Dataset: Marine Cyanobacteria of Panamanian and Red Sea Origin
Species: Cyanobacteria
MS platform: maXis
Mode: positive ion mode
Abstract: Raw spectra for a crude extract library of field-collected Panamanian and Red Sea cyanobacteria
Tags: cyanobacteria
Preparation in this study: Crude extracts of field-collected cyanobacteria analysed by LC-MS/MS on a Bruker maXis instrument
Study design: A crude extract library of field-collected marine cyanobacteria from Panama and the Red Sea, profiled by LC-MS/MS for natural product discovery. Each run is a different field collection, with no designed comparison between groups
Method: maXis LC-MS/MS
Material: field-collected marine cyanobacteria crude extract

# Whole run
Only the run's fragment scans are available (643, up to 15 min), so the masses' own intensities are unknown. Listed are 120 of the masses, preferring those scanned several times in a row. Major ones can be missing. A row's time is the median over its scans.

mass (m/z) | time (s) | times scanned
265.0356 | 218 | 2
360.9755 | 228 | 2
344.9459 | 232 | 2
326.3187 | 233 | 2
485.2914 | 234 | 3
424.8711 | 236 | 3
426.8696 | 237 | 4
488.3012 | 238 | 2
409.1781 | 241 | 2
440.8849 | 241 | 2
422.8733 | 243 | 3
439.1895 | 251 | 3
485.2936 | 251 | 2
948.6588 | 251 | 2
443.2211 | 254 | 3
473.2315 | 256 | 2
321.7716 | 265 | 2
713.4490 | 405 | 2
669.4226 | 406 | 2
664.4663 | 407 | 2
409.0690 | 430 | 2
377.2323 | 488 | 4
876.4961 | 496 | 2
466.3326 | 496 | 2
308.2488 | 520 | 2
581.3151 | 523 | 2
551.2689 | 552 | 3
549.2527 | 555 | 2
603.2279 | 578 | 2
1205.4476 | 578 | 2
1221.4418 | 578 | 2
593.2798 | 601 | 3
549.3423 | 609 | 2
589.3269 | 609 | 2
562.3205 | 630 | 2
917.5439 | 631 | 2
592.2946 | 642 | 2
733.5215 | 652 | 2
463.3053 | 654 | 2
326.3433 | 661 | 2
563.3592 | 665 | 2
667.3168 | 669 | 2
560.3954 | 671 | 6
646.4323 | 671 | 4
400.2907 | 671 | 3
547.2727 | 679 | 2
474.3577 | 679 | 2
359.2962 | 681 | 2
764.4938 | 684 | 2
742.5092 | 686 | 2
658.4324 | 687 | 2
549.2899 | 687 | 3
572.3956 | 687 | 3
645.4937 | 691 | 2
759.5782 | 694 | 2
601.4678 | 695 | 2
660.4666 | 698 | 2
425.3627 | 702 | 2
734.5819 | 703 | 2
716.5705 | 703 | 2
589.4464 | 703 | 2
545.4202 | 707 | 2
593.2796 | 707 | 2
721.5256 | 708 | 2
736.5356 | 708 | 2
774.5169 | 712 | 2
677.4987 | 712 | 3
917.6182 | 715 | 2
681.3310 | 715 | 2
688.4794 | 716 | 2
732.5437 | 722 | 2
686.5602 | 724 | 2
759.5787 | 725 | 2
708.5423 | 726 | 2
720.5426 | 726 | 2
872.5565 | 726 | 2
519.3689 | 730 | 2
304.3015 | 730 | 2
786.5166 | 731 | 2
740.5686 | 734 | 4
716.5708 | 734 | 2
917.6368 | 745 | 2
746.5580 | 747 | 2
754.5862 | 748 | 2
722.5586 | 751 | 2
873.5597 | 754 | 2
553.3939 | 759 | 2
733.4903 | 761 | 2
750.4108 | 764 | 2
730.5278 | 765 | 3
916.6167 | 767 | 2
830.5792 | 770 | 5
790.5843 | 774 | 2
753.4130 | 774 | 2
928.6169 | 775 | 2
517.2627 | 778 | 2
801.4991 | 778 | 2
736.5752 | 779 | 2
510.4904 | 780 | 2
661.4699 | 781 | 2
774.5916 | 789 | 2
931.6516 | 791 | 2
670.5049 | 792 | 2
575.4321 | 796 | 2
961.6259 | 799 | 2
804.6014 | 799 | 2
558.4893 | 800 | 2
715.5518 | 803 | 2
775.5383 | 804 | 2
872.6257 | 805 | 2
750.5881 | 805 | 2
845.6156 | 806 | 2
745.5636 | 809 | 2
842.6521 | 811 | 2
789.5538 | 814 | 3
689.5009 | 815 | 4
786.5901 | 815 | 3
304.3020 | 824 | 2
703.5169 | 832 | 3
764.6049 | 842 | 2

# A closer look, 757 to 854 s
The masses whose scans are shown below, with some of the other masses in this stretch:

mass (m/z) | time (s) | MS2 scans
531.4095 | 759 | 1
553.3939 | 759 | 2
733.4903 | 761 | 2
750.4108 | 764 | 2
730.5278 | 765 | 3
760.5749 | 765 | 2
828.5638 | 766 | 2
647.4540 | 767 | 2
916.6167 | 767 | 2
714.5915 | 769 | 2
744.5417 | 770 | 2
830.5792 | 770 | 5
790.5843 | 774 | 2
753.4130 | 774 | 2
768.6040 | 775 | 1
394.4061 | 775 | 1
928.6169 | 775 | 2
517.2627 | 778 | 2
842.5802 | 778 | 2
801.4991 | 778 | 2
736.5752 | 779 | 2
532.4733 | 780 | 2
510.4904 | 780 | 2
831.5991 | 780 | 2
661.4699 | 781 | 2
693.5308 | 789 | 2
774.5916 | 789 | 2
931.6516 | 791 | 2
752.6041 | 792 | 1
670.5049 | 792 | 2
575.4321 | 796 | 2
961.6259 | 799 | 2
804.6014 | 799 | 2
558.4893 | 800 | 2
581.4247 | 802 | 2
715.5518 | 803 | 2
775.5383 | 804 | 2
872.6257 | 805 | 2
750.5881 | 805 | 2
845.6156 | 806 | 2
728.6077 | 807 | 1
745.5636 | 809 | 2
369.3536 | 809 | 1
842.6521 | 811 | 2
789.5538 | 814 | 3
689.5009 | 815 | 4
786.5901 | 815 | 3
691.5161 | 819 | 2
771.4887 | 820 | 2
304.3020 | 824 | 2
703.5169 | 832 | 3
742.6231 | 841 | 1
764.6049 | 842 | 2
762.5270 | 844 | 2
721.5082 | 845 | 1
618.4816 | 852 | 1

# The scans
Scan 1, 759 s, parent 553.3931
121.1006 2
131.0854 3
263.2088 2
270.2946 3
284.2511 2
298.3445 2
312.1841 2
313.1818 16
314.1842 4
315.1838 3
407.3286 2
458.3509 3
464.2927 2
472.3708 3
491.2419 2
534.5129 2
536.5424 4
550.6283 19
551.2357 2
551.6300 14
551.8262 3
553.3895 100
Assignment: Tentative composition C30H58NaO5S+.

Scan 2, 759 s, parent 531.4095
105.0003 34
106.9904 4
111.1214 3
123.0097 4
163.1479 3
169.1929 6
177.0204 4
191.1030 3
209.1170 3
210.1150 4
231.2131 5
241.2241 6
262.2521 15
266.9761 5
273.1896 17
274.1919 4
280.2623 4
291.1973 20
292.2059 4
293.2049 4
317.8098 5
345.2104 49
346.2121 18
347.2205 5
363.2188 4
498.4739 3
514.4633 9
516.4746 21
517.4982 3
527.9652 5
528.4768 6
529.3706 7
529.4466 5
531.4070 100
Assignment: Tentatively CCCCCCCCCCCCOC(=O)CCSCCC(=O)OCCCCCCC(O)CCCCC or a related isomer (C30H58O5S, [M+H]+). Class: Carboxylic acids and derivatives.
Assigned peaks: 105.0003 C3H5O2S+; 123.0097 C3H7O3S+; 163.1479 C12H19+; 209.1170 C12H17O3+; 273.1896 C15H29O2S+; 345.2104 C18H33O4S+; 363.2188 C18H35O5S+; 531.4070 C30H59O5S+ precursor

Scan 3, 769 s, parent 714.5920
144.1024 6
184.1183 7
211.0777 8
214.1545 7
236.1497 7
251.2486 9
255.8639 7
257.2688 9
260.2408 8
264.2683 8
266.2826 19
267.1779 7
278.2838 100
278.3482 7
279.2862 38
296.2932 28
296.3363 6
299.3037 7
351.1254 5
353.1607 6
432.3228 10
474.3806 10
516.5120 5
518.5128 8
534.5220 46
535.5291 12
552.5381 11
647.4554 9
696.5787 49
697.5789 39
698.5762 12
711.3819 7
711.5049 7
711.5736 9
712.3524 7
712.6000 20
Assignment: Probably HexCer 35:1;O2, C41H79NO8, as [M+H]+.
Assigned peaks: 144.1024 C7H14NO2+; 211.0777 C14H11O2+; 236.1497 C10H22NO5+; 264.2683 C18H34N+; 266.2826 C18H36N+; 267.1779 C12H27O6+; 278.2838 C19H36N+; 296.2932 C19H38NO+; 474.3806 C26H52NO6+; 516.5120 C35H66NO+; 534.5220 C35H68NO2+; 535.5291 C39H67+; 552.5381 C35H70NO3+; 696.5787 C41H78NO7+ loss of H2O

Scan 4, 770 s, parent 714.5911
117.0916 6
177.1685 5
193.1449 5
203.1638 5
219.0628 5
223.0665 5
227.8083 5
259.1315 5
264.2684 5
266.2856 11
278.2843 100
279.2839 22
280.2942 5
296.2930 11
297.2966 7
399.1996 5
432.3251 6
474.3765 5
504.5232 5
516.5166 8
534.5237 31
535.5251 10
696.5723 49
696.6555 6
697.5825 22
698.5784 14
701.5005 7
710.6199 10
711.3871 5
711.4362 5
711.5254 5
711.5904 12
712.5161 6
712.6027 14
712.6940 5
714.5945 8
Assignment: Tentative composition C41H80NO8+.
Assigned peaks: 117.0916 C6H13O2+; 193.1449 C9H21O4+; 203.1638 C11H23O3+; 219.0628 C12H11O4+; 259.1315 C16H19O3+; 264.2684 C18H34N+; 266.2856 C18H36N+; 278.2843 C19H36N+; 296.2930 C19H38NO+; 474.3765 C26H52NO6+; 516.5166 C35H66NO+; 534.5237 C35H68NO2+; 696.5723 C41H78NO7+ loss of H2O; 714.5945 C41H80NO8+ precursor

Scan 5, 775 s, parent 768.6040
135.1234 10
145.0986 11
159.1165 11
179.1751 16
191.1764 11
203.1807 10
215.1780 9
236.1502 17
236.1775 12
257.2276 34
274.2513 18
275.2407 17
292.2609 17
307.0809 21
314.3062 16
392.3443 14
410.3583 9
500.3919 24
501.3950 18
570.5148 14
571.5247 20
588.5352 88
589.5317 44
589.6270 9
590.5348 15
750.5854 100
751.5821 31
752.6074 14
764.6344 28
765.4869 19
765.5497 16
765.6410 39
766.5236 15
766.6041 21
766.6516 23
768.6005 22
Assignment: Tentatively the lipid HexCer 38:3;O3 (C44H81NO9, [M+H]+).
Assigned peaks: 159.1165 C12H15+; 203.1807 C15H23+; 215.1780 C16H23+; 236.1502 C10H22NO5+; 257.2276 C19H29+; 274.2513 C19H32N+; 292.2609 C19H34NO+; 307.0809 C15H15O7+; 314.3062 C19H40NO2+; 410.3583 C25H48NO3+; 500.3919 C28H54NO6+; 588.5352 C38H70NO3+; 589.5317 C42H69O+; 589.6270 C41H81O+; 750.5854 C44H80NO8+ loss of H2O; 768.6005 C44H82NO9+ precursor

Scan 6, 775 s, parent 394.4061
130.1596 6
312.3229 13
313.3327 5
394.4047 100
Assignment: C26H52NO+; most likely C26H51NO as [M+H]+. No structure assigned. Class: Fatty Acyls.
Structure candidates for C26H51NO [M+H]+, most likely first: 21% N-octyloctadec-9-enamide, CCCCCCCCC=CCCCCCCCC(=O)NCCCCCCCC; 4% N,N-dibutyloctadec-9-enamide, CCCCCCCCC=CCCCCCCCC(=O)N(CCCC)CCCC; 4% CCCCCCCCCCCCCCCCCCCC(=O)NC1CCCCC1 (in silico); 71% not listed
Assigned peaks: 130.1596 C8H20N+; 312.3229 C20H42NO+ loss of C6H10; 394.4047 C26H52NO+ precursor

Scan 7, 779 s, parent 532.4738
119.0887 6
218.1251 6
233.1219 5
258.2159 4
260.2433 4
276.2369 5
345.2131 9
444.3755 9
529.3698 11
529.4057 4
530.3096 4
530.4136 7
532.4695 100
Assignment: The ion is C32H63NNaO3+. This ion alone may not settle the call.

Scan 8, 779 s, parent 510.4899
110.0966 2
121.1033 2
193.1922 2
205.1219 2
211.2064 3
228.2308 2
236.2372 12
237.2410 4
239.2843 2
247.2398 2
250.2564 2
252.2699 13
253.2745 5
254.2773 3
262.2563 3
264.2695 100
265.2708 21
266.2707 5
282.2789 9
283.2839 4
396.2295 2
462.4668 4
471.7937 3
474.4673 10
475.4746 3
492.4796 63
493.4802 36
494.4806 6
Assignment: Tentatively the lipid Cer 32:1;O2 (C32H63NO3, [M+H]+).
Assigned peaks: 236.2372 C16H30N+; 252.2699 C17H34N+; 264.2695 C18H34N+; 282.2789 C18H36NO+; 474.4673 C32H60NO+ loss of 2 H2O; 492.4796 C32H62NO2+ loss of H2O

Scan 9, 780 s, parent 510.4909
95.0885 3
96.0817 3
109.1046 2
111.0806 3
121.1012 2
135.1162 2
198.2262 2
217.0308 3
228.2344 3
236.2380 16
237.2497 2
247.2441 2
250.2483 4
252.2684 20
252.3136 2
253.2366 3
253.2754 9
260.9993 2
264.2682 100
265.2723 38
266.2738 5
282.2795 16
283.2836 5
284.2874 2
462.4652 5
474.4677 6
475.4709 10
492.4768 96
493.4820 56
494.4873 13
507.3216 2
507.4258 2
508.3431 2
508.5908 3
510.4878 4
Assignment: Tentatively the lipid Cer 32:1;O2 (C32H63NO3, [M+H]+).
Assigned peaks: 236.2380 C16H30N+; 252.2684 C17H34N+; 264.2682 C18H34N+; 282.2795 C18H36NO+; 462.4652 C31H60NO+ loss of CH4O2; 474.4677 C32H60NO+ loss of 2 H2O; 492.4768 C32H62NO2+ loss of H2O; 510.4878 C32H64NO3+ precursor

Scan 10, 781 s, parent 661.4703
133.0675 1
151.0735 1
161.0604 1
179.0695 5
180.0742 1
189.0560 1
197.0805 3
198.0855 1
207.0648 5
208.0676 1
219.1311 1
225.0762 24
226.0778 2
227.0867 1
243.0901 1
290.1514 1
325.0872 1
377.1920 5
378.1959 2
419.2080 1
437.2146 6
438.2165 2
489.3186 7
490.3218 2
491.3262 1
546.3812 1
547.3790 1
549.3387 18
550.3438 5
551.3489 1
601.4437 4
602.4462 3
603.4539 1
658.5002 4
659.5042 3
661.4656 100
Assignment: Tentative composition C37H66NaO8+.
Assigned peaks: 161.0604 C10H9O2+; 189.0560 C11H9O3+; 225.0762 C11H13O5+; 377.1920 C19H30NaO6+; 419.2080 C21H32NaO7+; 437.2146 C21H34NaO8+; 489.3186 C27H46NaO6+; 549.3387 C29H50NaO8+; 601.4437 C35H62NaO6+ loss of C2H4O2; 603.4539 C35H64NaO6+ loss of C2H2O2; 661.4656 C37H66NaO8+ precursor

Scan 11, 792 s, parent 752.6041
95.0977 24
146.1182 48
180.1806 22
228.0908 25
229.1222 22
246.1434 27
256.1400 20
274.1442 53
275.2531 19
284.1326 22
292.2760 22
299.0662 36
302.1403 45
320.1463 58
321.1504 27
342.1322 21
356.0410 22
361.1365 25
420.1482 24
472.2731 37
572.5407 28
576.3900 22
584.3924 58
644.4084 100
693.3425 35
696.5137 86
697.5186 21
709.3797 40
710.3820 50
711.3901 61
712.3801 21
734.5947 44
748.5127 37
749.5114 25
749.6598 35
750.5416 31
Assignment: Tentative composition C44H82NO8+. Much of the strong signal is not assigned to this ion.

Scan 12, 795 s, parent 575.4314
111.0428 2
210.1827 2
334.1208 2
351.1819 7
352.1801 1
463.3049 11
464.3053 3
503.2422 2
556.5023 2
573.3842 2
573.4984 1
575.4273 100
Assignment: Tentative composition C33H60NaO6+. This scan alone may not settle the call.
Structure candidates for C33H60O6 [M+Na]+, most likely first: 19% tris(2-ethylhexyl) cyclohexane-1,2,4-tricarboxylate, CCCCC(CC)COC(=O)C1CCC(C(=O)OCC(CC)CCCC)C(C(=O)OCC(CC)CCCC)C1; 6% tris(2-ethylhexyl) cyclohexane-1,3,5-tricarboxylate, CCCCC(CC)COC(=O)C1CC(C(=O)OCC(CC)CCCC)CC(C(=O)OCC(CC)CCCC)C1; 75% not listed
Assigned peaks: 351.1819 C17H28NaO6+; 463.3049 C25H44NaO6+; 575.4273 C33H60NaO6+ precursor

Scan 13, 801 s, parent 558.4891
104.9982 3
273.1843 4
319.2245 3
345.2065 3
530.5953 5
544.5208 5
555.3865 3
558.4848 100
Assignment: The ion is C34H65NNaO3+. This ion alone may not settle the call.

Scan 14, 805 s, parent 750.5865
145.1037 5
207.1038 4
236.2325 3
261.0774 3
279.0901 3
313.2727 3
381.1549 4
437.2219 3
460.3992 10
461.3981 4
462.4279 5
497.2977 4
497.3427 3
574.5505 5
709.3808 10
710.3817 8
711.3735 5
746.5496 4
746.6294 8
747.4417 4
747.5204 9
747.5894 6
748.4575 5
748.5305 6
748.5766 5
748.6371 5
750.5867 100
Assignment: The ion is C42H81NNaO8+. This ion alone may not settle the call.

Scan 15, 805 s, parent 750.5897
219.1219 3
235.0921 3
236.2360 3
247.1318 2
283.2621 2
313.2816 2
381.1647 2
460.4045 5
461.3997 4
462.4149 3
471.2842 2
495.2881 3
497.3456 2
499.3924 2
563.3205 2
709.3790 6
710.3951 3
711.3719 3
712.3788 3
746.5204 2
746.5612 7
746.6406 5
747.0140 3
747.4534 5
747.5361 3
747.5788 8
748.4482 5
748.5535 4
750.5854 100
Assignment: The ion is C42H81NNaO8+. This ion alone may not settle the call.

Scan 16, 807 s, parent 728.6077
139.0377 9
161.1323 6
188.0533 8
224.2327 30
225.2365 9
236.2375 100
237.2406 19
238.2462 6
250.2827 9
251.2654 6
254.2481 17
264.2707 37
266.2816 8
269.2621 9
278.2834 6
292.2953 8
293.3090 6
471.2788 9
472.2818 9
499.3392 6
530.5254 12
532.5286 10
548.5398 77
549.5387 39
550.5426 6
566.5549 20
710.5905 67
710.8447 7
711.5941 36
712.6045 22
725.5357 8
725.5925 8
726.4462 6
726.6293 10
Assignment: Probably HexCer 36:1;O2, C42H81NO8, as [M+H]+.
Assigned peaks: 139.0377 C7H7O3+; 161.1323 C12H17+; 188.0533 C7H10NO5+; 236.2375 C16H30N+; 254.2481 C16H32NO+; 264.2707 C18H34N+; 266.2816 C18H36N+; 278.2834 C19H36N+; 530.5254 C36H68NO+; 548.5398 C36H70NO2+; 549.5387 C40H69+; 566.5549 C36H72NO3+; 710.5905 C42H80NO7+ loss of H2O

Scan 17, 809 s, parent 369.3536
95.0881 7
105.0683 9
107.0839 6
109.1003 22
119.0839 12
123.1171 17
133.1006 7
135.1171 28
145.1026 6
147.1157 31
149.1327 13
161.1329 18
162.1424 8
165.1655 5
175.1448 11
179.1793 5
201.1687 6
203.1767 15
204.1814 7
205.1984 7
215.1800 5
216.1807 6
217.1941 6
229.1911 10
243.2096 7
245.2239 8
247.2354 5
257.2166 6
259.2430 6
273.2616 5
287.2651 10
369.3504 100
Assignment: Tentative composition C27H45+. Class: Steroids and steroid derivatives.
Structure candidates, most likely first: 10% Cholesterol, CC(C)CCCC(C)C1CCC2C3CC=C4CC(O)CCC4(C)C3CCC12C as [M+H-H2O]+; 6% CC(C)CCCC(C)C1CCC2C3C=CC4=CCCCC4(C)C3CCC12C as [M+H]+; 5% Cholesta-3,5-diene, CC(C)CCCC(C)C1CCC2C3CC=C4C=CCCC4(C)C3CCC12C as [M+H]+; 3% Allocholesterol, CC(C)CCCC(C)C1CCC2C3CCC4=CC(O)CCC4(C)C3CCC12C as [M+H-H2O]+; 76% not listed
Assigned peaks: 105.0683 C8H9+; 107.0839 C8H11+; 109.1003 C8H13+; 119.0839 C9H11+; 123.1171 C9H15+; 133.1006 C10H13+; 135.1171 C10H15+; 145.1026 C11H13+; 147.1157 C11H15+; 149.1327 C11H17+; 161.1329 C12H17+; 165.1655 C12H21+; 179.1793 C13H23+; 215.1800 C16H23+; 217.1941 C16H25+; 243.2096 C18H27+; 245.2239 C18H29+; 259.2430 C19H31+; 369.3504 C27H45+ precursor

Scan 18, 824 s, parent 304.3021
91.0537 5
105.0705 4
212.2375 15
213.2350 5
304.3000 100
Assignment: Benzododecinium, CCCCCCCCCCCC[N+](C)(C)Cc1ccccc1 or a close isomer (C21H38N, [M]+). Class: Benzene and substituted derivatives.
Assigned peaks: 91.0537 C7H7+; 105.0705 C8H9+; 212.2375 C14H30N+ loss of C7H8; 304.3000 C21H38N+ precursor

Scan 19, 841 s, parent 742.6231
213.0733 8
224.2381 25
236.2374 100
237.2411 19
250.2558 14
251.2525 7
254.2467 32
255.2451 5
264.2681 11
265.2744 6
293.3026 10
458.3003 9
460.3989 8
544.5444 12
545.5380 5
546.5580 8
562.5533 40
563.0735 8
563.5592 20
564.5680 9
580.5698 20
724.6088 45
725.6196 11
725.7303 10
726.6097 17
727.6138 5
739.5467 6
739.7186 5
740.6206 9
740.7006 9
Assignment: C43H84NO8+; most likely C43H83NO8 as [M+H]+. No structure assigned. Class: Sphingolipids.
Assigned peaks: 224.2381 C15H30N+; 236.2374 C16H30N+; 250.2558 C17H32N+; 254.2467 C16H32NO+; 264.2681 C18H34N+; 460.3989 C26H54NO5+; 544.5444 C37H70NO+; 546.5580 C37H72NO+; 562.5533 C37H72NO2+; 563.5592 C41H71+; 564.5680 C37H74NO2+; 580.5698 C37H74NO3+; 724.6088 C43H82NO7+ loss of H2O

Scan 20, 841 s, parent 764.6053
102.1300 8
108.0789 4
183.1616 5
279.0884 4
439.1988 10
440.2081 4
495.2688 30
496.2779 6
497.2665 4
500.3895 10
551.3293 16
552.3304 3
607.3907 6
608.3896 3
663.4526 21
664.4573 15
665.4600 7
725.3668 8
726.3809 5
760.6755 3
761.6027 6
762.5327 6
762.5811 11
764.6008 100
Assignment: Elutes with scan 19, and together they fit one molecule, C43H83NO8, as [M+H]+ there and [M+Na]+ here. The ion is then C43H83NNaO8+.

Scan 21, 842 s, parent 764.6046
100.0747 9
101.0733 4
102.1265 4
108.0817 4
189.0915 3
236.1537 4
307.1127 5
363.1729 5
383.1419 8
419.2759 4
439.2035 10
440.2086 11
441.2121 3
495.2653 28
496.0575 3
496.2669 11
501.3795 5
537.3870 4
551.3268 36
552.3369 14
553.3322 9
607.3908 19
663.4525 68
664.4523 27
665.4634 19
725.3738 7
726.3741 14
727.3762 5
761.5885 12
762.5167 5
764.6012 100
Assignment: Appears at about the same time as scan 19, and the two masses fit one molecule, C43H83NO8, as [M+H]+ there and [M+Na]+ here. That would make the ion C43H83NNaO8+.

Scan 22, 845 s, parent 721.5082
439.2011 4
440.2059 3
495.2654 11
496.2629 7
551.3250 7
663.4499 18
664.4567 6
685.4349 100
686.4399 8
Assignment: Tentative composition C44H70N2O4P+. This ion alone may not settle the call. Much of the strong signal is not assigned to this ion.

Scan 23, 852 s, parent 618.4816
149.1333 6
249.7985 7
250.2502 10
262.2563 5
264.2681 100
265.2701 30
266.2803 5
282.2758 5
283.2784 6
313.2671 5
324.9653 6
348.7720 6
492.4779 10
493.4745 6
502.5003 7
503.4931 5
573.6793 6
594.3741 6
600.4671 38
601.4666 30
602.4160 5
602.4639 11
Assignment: Probably CerP 34:1;O2, C34H68NO6P, as [M+H]+.
Assigned peaks: 149.1333 C11H17+; 250.2502 C17H32N+; 264.2681 C18H34N+; 492.4779 C32H62NO2+; 601.4666 C34H66O6P+ loss of NH3

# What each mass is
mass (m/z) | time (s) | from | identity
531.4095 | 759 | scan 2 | tentatively CCCCCCCCCCCCOC(=O)CCSCCC(=O)OCCCCCCC(O)CCCCC or an isomer, C30H58O5S [M+H]+, usually a lab contaminant
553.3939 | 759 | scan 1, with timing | probably [M+Na]+ of the molecule that gives 531.4095 (tentatively CCCCCCCCCCCCOC(=O)CCSCCC(=O)OCCCCCCC(O)CCCCC or an isomer), usually a lab contaminant
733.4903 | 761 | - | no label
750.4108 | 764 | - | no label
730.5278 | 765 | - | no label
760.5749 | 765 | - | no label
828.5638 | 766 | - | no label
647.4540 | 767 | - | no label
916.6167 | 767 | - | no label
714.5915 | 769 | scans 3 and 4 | likely HexCer 35:1;O2, C41H79NO8 [M+H]+
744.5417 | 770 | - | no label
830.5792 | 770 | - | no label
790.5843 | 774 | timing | probably [M+Na]+ of the molecule that gives 768.6040 (tentatively HexCer 38:3;O3)
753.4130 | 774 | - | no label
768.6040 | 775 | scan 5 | tentatively HexCer 38:3;O3, C44H81NO9 [M+H]+
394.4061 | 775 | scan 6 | probably C26H51NO [M+H]+
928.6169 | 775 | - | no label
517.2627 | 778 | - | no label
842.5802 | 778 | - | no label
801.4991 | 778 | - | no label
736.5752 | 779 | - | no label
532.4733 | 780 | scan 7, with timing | probably [M+Na]+ of the molecule that gives 510.4904 (tentatively Cer 32:1;O2)
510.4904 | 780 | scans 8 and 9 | tentatively Cer 32:1;O2, C32H63NO3 [M+H]+
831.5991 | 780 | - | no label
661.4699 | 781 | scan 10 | tentatively C37H66NaO8+
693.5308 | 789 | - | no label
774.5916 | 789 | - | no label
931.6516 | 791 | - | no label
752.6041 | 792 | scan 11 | tentatively C44H82NO8+ (the spectrum may be mixed)
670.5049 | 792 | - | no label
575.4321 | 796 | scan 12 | tentatively C33H60NaO6+
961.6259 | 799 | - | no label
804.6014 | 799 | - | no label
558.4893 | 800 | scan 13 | probably C34H65NNaO3+
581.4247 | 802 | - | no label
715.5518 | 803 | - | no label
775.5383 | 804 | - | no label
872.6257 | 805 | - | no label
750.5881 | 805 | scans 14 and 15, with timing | probably [M+Na]+ of the molecule that gives 728.6077 (likely HexCer 36:1;O2)
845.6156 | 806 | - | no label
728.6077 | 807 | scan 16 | likely HexCer 36:1;O2, C42H81NO8 [M+H]+
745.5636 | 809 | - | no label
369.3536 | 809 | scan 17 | tentatively C27H45+
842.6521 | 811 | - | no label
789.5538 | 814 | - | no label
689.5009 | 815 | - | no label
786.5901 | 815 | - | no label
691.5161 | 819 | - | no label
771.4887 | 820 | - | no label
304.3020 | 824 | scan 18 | Benzododecinium or an isomer, C21H38N [M]+, usually a lab contaminant
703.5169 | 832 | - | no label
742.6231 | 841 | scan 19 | probably C43H83NO8 [M+H]+
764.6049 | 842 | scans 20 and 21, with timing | probably [M+Na]+ of the molecule that gives 742.6231 (C43H83NO8)
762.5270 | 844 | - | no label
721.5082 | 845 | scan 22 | tentatively C44H70N2O4P+ (the spectrum may be mixed)
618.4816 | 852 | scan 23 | likely CerP 34:1;O2, C34H68NO6P [M+H]+

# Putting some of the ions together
- At 759 s, 2 masses probably come from one molecule, tentatively CCCCCCCCCCCCOC(=O)CCSCCC(=O)OCCCCCCC(O)CCCCC or an isomer (C30H58O5S), usually a lab contaminant: 531.4095 [M+H]+ and 553.3939 [M+Na]+.
- At 775 s, 2 masses probably come from one molecule, tentatively HexCer 38:3;O3 (C44H81NO9): 768.6040 [M+H]+ and 790.5843 [M+Na]+.
- At 780 s, 2 masses probably come from one molecule, tentatively Cer 32:1;O2 (C32H63NO3): 510.4904 [M+H]+ and 532.4733 [M+Na]+.
- At 807 s, 2 masses probably come from one molecule, likely HexCer 36:1;O2 (C42H81NO8): 728.6077 [M+H]+ and 750.5881 [M+Na]+.
- At 841 s, 2 masses probably come from one molecule, C43H83NO8: 742.6231 [M+H]+ and 764.6049 [M+Na]+.